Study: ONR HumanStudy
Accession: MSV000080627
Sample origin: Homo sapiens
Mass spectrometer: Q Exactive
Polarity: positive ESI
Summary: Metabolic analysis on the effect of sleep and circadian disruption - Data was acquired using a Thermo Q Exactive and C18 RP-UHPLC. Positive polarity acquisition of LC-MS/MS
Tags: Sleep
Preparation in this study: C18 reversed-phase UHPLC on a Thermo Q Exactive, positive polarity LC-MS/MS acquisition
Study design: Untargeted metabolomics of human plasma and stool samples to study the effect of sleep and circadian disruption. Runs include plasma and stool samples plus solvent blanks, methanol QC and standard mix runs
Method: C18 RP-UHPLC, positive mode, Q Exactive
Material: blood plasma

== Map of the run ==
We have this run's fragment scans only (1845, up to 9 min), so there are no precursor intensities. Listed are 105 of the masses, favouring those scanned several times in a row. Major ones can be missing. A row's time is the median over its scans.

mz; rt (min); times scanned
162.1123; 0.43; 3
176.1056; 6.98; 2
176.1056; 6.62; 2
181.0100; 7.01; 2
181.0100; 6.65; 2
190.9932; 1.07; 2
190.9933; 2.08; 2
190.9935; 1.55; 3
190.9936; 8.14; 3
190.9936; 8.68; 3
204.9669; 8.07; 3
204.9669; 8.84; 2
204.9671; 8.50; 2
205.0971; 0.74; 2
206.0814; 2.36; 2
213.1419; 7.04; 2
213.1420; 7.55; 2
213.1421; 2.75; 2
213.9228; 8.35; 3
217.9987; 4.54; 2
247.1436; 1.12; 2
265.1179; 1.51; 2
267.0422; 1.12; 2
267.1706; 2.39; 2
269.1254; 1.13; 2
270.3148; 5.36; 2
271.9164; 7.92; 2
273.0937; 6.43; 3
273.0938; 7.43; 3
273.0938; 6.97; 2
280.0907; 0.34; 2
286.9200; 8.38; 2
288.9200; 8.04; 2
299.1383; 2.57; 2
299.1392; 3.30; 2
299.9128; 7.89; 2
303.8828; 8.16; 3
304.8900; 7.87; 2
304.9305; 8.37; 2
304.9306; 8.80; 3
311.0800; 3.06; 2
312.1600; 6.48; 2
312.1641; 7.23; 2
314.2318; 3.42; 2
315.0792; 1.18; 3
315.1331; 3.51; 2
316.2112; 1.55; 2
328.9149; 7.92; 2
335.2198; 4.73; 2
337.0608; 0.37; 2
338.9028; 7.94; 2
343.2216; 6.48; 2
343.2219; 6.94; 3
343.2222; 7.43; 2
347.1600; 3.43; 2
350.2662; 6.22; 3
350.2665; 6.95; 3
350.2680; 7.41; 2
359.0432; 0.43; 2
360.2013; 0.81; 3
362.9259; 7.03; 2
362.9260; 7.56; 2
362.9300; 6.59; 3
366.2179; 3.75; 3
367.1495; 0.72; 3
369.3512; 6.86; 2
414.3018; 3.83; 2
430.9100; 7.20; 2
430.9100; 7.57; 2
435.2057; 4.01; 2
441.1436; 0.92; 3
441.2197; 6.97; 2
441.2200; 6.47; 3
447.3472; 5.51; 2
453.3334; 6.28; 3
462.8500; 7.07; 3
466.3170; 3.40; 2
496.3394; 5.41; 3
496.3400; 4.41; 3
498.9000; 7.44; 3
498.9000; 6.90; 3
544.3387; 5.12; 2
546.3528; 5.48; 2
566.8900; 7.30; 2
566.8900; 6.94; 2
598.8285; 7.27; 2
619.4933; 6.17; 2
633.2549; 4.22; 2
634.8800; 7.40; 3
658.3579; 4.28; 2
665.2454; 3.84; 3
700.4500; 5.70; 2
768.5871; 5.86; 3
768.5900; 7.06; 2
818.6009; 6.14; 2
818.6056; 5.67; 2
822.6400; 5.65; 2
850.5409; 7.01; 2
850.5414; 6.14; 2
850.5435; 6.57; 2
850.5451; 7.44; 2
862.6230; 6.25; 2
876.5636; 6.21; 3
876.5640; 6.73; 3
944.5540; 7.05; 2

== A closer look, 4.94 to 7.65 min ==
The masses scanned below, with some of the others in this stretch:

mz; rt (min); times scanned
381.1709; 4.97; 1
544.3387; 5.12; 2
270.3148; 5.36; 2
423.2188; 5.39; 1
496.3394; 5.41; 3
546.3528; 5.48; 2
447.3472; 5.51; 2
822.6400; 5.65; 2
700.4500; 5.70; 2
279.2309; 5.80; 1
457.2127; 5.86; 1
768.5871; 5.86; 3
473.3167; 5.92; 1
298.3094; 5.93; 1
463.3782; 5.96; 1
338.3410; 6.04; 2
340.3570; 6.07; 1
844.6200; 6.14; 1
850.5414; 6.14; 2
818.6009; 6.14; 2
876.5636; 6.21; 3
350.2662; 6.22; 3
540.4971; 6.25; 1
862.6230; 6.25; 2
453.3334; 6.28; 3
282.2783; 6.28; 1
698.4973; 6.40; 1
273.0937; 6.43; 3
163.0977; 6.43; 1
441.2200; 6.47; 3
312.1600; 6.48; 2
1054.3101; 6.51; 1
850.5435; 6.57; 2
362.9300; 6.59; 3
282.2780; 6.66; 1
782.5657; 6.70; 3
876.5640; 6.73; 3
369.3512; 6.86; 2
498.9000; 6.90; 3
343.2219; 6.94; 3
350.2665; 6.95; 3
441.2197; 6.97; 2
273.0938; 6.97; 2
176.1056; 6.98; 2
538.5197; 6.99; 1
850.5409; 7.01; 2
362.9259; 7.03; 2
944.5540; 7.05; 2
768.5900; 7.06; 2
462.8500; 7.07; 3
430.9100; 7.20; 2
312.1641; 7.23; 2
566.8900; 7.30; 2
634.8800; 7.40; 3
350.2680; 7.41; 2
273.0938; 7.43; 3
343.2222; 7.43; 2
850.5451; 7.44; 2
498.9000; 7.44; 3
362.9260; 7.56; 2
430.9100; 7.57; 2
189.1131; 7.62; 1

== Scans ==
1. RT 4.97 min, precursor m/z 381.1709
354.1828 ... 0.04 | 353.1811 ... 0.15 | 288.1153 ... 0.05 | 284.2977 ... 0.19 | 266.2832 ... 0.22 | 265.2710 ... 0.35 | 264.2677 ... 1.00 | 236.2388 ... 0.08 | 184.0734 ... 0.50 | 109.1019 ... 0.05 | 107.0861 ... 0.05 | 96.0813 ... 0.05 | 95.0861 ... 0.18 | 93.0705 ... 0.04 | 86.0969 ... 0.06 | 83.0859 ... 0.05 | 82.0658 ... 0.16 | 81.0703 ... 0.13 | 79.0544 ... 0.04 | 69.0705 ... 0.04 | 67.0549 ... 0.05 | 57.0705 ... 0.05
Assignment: Small ions: 109.1019 C8H13+, 95.0861 C7H11+, 86.0969 C5H12N+, 82.0658 C5H8N+, 81.0703 C6H9+. Formula: undetermined. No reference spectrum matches.

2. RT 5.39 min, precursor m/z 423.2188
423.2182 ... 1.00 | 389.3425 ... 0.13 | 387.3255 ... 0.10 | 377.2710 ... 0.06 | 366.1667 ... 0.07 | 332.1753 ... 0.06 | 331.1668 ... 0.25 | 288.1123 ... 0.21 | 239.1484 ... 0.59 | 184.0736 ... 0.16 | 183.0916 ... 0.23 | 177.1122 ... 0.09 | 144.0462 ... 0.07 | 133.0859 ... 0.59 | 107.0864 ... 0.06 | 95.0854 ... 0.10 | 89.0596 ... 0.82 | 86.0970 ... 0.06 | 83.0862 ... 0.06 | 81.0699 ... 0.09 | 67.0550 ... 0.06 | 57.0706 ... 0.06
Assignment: Ion formula probably C27H27N4O+. A better scan would help confirm this.

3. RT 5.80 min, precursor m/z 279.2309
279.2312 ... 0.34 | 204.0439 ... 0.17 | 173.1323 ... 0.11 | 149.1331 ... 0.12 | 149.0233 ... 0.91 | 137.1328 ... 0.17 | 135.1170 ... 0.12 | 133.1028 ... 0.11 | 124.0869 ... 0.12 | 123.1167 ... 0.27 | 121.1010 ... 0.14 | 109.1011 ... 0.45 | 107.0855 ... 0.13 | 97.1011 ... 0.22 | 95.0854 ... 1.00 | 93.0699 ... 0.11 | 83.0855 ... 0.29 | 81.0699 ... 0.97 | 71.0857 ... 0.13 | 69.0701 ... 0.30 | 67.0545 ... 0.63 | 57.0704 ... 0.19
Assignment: The ion is C18H31O2+.
Annotated peaks: 279.2312 C18H31O2+ (precursor) | 149.1331 C11H17+ | 137.1328 C10H17+ | 135.1170 C10H15+ | 123.1167 C9H15+ | 121.1010 C9H13+ | 109.1011 C8H13+ | 107.0855 C8H11+ | 97.1011 C7H13+ | 95.0854 C7H11+ | 93.0699 C7H9+ | 83.0855 C6H11+ | 81.0699 C6H9+ | 71.0857 C5H11+ | 69.0701 C5H9+ | 67.0545 C5H7+ | 57.0704 C4H9+

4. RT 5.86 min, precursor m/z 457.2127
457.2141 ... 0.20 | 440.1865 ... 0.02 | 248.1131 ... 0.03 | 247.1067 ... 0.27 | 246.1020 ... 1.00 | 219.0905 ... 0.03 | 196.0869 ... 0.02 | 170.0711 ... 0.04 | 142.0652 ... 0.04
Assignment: Tentatively Sudan Black B, CC1(C)Nc2cccc3c(N=Nc4ccc(N=Nc5ccccc5)c5ccccc45)ccc(c23)N1 (C29H24N6, [M+H]+).
Candidates for C29H24N6 [M+H]+, with the chance of each: Sudan Black B, CC1(C)Nc2cccc3c(N=Nc4ccc(N=Nc5ccccc5)c5ccccc45)ccc(c23)N1: 0.68 | CC1(C)Nc2cccc3ccc(N=Nc4ccc(N=Nc5ccccc5)c5ccccc45)c(c23)N1: 0.08 | something else: 0.24
Annotated peaks: 457.2141 C29H25N6+ (precursor) | 246.1020 C16H12N3+

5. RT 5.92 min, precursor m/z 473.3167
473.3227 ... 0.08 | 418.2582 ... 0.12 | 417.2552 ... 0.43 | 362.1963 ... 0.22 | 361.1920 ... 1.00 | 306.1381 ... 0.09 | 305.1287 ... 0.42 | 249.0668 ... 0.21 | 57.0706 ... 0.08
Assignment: Likely formula C29H45O3P ([M+H]+, ion C29H46O3P+). Likely class: Benzene and substituted derivatives.
Candidates for C29H45O3P [M+H]+, with the chance of each: CC(C)(C)c1ccc(OP(C)(=O)Oc2ccc(C(C)(C)C)cc2C(C)(C)C)c(C(C)(C)C)c1: 0.25 | bis(2,4-ditert-butylphenyl) methyl phosphite, COP(Oc1ccc(C(C)(C)C)cc1C(C)(C)C)Oc1ccc(C(C)(C)C)cc1C(C)(C)C: 0.14 | Cc1cc(C(C)(C)C)c(OP(O)Oc2ccc(C(C)(C)C)cc2C(C)(C)C)c(C(C)(C)C)c1: 0.11 | something else: 0.50
Annotated peaks: 473.3227 C29H46O3P+ (precursor) | 417.2552 C25H38O3P+ (C4H8 lost) | 361.1920 C21H30O3P+ | 305.1287 C17H22O3P+ | 249.0668 C13H14O3P+ | 57.0706 C4H9+

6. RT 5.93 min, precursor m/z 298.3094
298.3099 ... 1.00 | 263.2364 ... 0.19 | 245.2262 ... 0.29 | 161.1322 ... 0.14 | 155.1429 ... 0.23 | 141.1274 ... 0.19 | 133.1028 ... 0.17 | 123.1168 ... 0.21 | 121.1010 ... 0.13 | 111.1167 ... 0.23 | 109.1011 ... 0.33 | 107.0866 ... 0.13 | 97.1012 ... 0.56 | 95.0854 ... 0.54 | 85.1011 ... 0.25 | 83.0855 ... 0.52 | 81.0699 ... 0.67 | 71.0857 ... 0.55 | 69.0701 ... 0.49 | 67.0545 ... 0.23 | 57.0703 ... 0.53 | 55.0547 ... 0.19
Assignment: The ion is C19H40NO+.
Annotated peaks: 298.3099 C19H40NO+ (precursor) | 155.1429 C10H19O+ | 141.1274 C9H17O+ | 123.1168 C9H15+ | 121.1010 C9H13+ | 111.1167 C8H15+ | 109.1011 C8H13+ | 97.1012 C7H13+ | 95.0854 C7H11+ | 85.1011 C6H13+ | 83.0855 C6H11+ | 81.0699 C6H9+ | 71.0857 C5H11+ | 69.0701 C5H9+ | 67.0545 C5H7+ | 57.0703 C4H9+ | 55.0547 C4H7+

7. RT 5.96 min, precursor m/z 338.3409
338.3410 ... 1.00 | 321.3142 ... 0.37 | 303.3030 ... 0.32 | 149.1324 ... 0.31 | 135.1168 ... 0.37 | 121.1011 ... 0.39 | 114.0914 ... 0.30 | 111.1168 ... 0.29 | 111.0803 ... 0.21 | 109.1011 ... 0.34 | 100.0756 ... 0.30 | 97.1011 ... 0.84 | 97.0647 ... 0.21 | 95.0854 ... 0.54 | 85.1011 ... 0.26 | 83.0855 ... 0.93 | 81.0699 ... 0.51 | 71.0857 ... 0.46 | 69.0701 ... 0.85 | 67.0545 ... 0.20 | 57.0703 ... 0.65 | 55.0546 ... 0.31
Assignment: [M+H]+ of FA 22:1 amide, C22H43NO; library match, given at the level the spectrum supports. Compound class: fatty acid amide.
Annotated peaks: 338.3410 C22H44NO+ (precursor) | 321.3142 C22H41O+ (NH3 lost) | 303.3030 C22H39+ (H2O + NH3 lost) | 149.1324 C11H17+ | 135.1168 C10H15+ | 121.1011 C9H13+ | 114.0914 C6H12NO+ | 111.1168 C8H15+ | 111.0803 C7H11O+ | 109.1011 C8H13+ | 100.0756 C5H10NO+ | 97.1011 C7H13+ | 97.0647 C6H9O+ | 95.0854 C7H11+ | 85.1011 C6H13+ | 83.0855 C6H11+ | 81.0699 C6H9+ | 71.0857 C5H11+ | 69.0701 C5H9+ | 67.0545 C5H7+ | 57.0703 C4H9+ | 55.0546 C4H7+

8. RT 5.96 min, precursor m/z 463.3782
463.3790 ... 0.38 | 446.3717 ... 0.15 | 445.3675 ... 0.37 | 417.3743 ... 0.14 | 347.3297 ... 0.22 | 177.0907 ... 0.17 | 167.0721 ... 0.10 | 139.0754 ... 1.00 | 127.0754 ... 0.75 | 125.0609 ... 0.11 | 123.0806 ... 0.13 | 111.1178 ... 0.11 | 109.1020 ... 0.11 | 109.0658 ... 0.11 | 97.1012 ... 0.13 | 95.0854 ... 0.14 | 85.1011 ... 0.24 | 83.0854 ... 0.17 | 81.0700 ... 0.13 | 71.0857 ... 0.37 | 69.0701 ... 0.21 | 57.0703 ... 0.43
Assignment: The ion is C29H51O4+.
Annotated peaks: 463.3790 C29H51O4+ (precursor) | 445.3675 C29H49O3+ (H2O lost) | 417.3743 C28H49O2+ (CH2O2 lost) | 347.3297 C24H43O+ | 177.0907 C11H13O2+ | 139.0754 C8H11O2+ | 127.0754 C7H11O2+ | 123.0806 C8H11O+ | 109.1020 C8H13+ | 97.1012 C7H13+ | 95.0854 C7H11+ | 85.1011 C6H13+ | 83.0854 C6H11+ | 81.0700 C6H9+ | 71.0857 C5H11+ | 69.0701 C5H9+ | 57.0703 C4H9+

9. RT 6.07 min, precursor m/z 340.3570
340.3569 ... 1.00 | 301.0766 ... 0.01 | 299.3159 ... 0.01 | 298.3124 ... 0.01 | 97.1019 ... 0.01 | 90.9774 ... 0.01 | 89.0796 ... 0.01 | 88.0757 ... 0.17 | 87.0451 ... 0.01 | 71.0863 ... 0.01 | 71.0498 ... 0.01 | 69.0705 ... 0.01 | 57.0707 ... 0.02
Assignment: Likely formula C22H45NO ([M+H]+, ion C22H46NO+).
Candidates for C22H45NO [M+H]+, with the chance of each: N-octadecylbutanamide, CCCCCCCCCCCCCCCCCCNC(=O)CCC: 0.47 | 2-methyl-N-octadecylpropanamide, CCCCCCCCCCCCCCCCCCNC(=O)C(C)C: 0.04 | something else: 0.49
Annotated peaks: 340.3569 C22H46NO+ (precursor) | 88.0757 C4H10NO+ | 71.0863 C5H11+ | 71.0498 C4H7O+ | 57.0707 C4H9+

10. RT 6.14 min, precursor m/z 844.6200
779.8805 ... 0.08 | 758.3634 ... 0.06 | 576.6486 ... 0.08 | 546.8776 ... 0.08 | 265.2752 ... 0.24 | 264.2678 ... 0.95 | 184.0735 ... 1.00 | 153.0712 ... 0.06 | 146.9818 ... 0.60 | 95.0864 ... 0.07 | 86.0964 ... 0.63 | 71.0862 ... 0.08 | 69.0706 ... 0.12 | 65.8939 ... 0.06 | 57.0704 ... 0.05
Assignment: The ion is C48H88NNaO7P+. Likely class: Glycerophospholipids. This ion alone may not settle the call.
Annotated peaks: 264.2678 C18H34N+ | 146.9818 C2H5NaO4P+ | 95.0864 C7H11+ | 86.0964 C5H12N+ | 71.0862 C5H11+ | 69.0706 C5H9+ | 57.0704 C4H9+

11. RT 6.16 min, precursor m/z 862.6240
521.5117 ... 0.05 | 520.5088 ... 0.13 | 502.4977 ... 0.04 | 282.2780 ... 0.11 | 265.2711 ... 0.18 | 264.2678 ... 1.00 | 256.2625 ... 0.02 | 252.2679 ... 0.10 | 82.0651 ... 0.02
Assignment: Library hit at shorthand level: Hex2Cer 18:1;O2/16:0 | C46H87NO13 | [M+H]+. Double-bond positions are not determined. (dihexosylceramide).
Annotated peaks: 520.5088 C34H66NO2+ | 502.4977 C34H64NO+ | 282.2780 C18H36NO+ | 264.2678 C18H34N+ | 256.2625 C16H34NO+ | 252.2679 C17H34N+ | 82.0651 C5H8N+

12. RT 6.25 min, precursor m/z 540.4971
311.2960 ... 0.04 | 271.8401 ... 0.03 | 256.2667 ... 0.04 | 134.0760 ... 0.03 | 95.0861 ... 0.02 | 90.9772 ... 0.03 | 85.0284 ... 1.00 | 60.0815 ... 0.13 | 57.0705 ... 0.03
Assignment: The ion is C33H66NO4+. Likely class: Fatty Acyls.
Annotated peaks: 85.0284 C4H5O2+ | 60.0815 C3H10N+

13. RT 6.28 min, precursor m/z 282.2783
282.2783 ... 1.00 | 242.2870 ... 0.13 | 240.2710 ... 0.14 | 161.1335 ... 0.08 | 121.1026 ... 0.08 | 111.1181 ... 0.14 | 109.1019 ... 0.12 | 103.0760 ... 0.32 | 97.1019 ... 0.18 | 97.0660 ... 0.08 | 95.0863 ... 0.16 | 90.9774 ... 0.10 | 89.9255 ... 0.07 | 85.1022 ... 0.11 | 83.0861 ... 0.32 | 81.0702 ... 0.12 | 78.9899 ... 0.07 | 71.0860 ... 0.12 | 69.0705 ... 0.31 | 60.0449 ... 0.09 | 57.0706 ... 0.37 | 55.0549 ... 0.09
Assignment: The ion is C18H36NO+.
Candidates, with the chance of each: CCCCCCC=CCCCCCCCCNC(C)=O as [M+H]+ (in silico): 0.08 | N-[(2S,3R)-3-hydroxyhexadecan-2-yl]acetamide, CCCCCCCCCCCCCC(O)C(C)NC(C)=O as [M+H-H2O]+: 0.04 | something else: 0.88
Annotated peaks: 282.2783 C18H36NO+ (precursor) | 109.1019 C8H13+ | 97.1019 C7H13+ | 95.0863 C7H11+ | 83.0861 C6H11+ | 81.0702 C6H9+ | 71.0860 C5H11+ | 69.0705 C5H9+ | 60.0449 C2H6NO+ | 57.0706 C4H9+ | 55.0549 C4H7+

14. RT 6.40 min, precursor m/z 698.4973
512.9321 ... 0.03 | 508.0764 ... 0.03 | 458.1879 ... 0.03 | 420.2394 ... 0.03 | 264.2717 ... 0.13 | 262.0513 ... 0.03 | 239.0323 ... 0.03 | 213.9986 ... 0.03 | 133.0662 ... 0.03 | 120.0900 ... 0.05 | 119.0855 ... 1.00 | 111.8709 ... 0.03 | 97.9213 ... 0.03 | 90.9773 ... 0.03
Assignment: Small ions: 119.0855 C9H11+. Ranked ion formulas (unconfirmed): C42H68NO7+, score 0.29. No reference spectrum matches.

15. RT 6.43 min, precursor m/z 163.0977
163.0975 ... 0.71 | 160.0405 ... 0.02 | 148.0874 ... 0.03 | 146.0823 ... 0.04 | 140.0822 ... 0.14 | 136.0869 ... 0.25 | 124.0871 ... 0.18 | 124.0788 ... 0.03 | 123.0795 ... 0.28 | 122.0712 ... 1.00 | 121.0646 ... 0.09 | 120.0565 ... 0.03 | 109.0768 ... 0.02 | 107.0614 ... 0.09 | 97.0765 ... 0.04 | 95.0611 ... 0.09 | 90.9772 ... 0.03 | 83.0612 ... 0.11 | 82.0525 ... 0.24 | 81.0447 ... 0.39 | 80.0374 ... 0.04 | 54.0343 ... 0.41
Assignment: The ion is C8H11N4+.
Annotated peaks: 163.0975 C8H11N4+ (precursor) | 136.0869 C7H10N3+ (HCN lost) | 124.0871 C6H10N3+ (C2HN lost) | 123.0795 C6H9N3+• | 122.0712 C6H8N3+ (C2H3N lost) | 97.0765 C5H9N2+ (C3H2N2 lost) | 95.0611 C5H7N2+ (C3H4N2 lost) | 83.0612 C4H7N2+ (C4H4N2 lost) | 81.0447 C4H5N2+ (C4H6N2 lost) | 54.0343 C3H4N+

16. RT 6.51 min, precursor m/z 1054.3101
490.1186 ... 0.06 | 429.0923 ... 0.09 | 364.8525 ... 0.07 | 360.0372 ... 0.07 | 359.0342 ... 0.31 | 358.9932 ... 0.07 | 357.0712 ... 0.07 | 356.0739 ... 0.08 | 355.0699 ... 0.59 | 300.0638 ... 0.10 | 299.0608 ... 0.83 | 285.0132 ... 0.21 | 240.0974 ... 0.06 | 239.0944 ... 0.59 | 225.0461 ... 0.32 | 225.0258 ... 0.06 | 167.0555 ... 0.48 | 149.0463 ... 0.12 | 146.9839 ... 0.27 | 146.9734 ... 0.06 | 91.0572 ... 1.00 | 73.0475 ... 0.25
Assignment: Reads as siloxane background ion.

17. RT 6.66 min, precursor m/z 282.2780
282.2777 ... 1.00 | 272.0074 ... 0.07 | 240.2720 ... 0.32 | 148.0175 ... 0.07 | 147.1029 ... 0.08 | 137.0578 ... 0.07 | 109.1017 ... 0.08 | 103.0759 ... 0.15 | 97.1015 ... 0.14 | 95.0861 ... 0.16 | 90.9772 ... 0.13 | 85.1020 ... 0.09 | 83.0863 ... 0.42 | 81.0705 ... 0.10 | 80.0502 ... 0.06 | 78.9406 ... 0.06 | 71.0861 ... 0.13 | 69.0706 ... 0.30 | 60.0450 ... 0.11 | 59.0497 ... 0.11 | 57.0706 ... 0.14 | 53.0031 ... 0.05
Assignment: The ion is C18H36NO+.
Candidates, with the chance of each: CCCCCCC=CCCCCCCCCNC(C)=O as [M+H]+ (in silico): 0.08 | N-[(2S,3R)-3-hydroxyhexadecan-2-yl]acetamide, CCCCCCCCCCCCCC(O)C(C)NC(C)=O as [M+H-H2O]+: 0.04 | something else: 0.88
Annotated peaks: 282.2777 C18H36NO+ (precursor) | 109.1017 C8H13+ | 97.1015 C7H13+ | 95.0861 C7H11+ | 85.1020 C6H13+ | 83.0863 C6H11+ | 81.0705 C6H9+ | 80.0502 C5H6N+ | 71.0861 C5H11+ | 69.0706 C5H9+ | 60.0450 C2H6NO+ | 59.0497 C3H7O+ | 57.0706 C4H9+ | 53.0031 C3HO+

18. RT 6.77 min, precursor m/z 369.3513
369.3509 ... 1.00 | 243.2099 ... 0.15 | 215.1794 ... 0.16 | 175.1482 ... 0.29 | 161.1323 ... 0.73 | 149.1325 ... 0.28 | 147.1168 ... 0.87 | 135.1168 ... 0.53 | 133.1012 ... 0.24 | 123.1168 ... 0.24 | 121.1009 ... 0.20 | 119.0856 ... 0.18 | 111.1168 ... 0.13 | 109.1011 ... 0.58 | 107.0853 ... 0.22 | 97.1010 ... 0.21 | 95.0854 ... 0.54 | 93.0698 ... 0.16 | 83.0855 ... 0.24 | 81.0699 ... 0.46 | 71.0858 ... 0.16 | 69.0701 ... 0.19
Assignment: The ion is C27H45+. Likely class: Steroids and steroid derivatives.
Annotated peaks: 369.3509 C27H45+ (precursor) | 243.2099 C18H27+ | 215.1794 C16H23+ | 175.1482 C13H19+ | 161.1323 C12H17+ | 149.1325 C11H17+ | 147.1168 C11H15+ | 135.1168 C10H15+ | 133.1012 C10H13+ | 123.1168 C9H15+ | 121.1009 C9H13+ | 119.0856 C9H11+ | 111.1168 C8H15+ | 109.1011 C8H13+ | 107.0853 C8H11+ | 97.1010 C7H13+ | 95.0854 C7H11+ | 93.0698 C7H9+ | 83.0855 C6H11+ | 81.0699 C6H9+ | 71.0858 C5H11+ | 69.0701 C5H9+

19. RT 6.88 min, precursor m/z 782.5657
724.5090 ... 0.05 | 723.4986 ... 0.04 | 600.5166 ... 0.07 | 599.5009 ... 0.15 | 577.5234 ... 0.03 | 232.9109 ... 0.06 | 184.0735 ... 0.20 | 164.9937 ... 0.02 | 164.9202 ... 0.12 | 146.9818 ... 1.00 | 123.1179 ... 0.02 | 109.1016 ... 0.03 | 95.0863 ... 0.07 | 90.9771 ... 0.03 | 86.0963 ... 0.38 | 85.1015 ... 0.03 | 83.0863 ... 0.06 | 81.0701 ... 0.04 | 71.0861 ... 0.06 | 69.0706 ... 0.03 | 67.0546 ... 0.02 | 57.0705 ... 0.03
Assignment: Ion formula probably C42H82NNaO8P+. Likely class: Glycerophospholipids.
Annotated peaks: 146.9818 C2H5NaO4P+ | 95.0863 C7H11+ | 86.0963 C5H12N+ | 83.0863 C6H11+ | 81.0701 C6H9+ | 71.0861 C5H11+

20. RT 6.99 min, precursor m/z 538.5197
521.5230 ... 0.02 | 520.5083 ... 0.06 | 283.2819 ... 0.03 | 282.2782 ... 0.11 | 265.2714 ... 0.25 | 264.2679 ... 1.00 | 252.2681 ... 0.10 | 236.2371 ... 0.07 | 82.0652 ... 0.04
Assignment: The fragments point to ceramide: Cer 18:1;O2/16:0, C34H67NO3, [M+H]+.
Annotated peaks: 520.5083 C34H66NO2+ (H2O lost) | 282.2782 C18H36NO+ | 264.2679 C18H34N+ | 252.2681 C17H34N+ | 236.2371 C16H30N+

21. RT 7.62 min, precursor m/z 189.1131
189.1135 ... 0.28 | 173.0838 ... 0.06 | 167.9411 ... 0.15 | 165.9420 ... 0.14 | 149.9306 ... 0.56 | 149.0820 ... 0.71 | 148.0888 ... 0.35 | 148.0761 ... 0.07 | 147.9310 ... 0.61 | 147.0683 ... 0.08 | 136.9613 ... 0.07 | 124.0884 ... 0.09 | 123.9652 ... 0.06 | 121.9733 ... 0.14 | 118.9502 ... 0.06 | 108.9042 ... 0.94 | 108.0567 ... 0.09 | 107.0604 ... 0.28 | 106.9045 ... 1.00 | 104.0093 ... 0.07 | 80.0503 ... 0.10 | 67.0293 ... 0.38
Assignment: Ion formula probably C10H13N4+. May be an in-source fragment. Some main peaks are unassigned, so the spectrum may be mixed.

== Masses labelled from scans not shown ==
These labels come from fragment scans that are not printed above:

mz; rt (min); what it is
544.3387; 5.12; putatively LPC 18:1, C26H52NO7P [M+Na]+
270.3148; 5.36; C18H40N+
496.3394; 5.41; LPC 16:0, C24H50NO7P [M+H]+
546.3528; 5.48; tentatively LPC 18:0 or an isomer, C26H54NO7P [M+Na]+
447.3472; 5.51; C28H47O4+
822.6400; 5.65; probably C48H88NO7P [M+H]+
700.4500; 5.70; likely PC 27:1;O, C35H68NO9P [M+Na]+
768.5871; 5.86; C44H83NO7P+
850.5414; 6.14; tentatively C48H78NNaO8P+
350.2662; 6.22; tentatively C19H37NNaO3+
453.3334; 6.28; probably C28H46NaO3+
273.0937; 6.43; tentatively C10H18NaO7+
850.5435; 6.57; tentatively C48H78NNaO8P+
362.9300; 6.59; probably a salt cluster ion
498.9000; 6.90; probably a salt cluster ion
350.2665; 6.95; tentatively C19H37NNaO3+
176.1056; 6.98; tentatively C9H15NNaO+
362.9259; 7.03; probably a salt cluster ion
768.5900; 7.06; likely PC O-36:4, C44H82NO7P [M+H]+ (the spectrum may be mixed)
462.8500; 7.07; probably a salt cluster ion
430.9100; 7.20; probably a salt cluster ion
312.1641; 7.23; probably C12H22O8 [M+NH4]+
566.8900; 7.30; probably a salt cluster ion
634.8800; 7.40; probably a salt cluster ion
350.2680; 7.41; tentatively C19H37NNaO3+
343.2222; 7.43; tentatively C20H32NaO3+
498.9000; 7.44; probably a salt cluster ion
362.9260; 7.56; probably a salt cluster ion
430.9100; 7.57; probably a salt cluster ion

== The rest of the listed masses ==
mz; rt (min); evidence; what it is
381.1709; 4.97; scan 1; no label
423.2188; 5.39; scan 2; tentatively C27H27N4O+
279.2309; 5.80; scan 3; C18H31O2+
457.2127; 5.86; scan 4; tentatively Sudan Black B, C29H24N6 [M+H]+, usually a lab contaminant
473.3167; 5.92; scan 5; probably C29H45O3P [M+H]+
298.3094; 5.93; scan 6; C19H40NO+
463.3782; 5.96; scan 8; C29H51O4+
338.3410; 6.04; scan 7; putatively FA 22:1 amide, C22H43NO [M+H]+, usually a lab contaminant
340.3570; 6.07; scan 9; probably C22H45NO [M+H]+
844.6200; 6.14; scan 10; probably C48H88NNaO7P+
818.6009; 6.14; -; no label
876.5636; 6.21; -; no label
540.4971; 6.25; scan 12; C33H66NO4+
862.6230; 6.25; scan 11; putatively Hex2Cer 18:1;O2/16:0, C46H87NO13 [M+H]+
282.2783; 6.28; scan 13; C18H36NO+
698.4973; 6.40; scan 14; no label
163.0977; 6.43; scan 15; C8H11N4+
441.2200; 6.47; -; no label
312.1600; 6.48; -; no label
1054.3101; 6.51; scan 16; probably a siloxane background ion
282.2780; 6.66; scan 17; C18H36NO+
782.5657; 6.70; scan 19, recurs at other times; tentatively C42H82NNaO8P+ (perhaps background, or a peak's tail)
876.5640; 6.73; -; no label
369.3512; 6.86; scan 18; C27H45+
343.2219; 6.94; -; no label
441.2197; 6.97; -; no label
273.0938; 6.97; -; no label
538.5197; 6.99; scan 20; Cer 18:1;O2/16:0, C34H67NO3 [M+H]+
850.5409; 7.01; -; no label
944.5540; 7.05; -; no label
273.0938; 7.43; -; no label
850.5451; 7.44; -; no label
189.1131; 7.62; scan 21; tentatively C10H13N4+ (the spectrum may be mixed)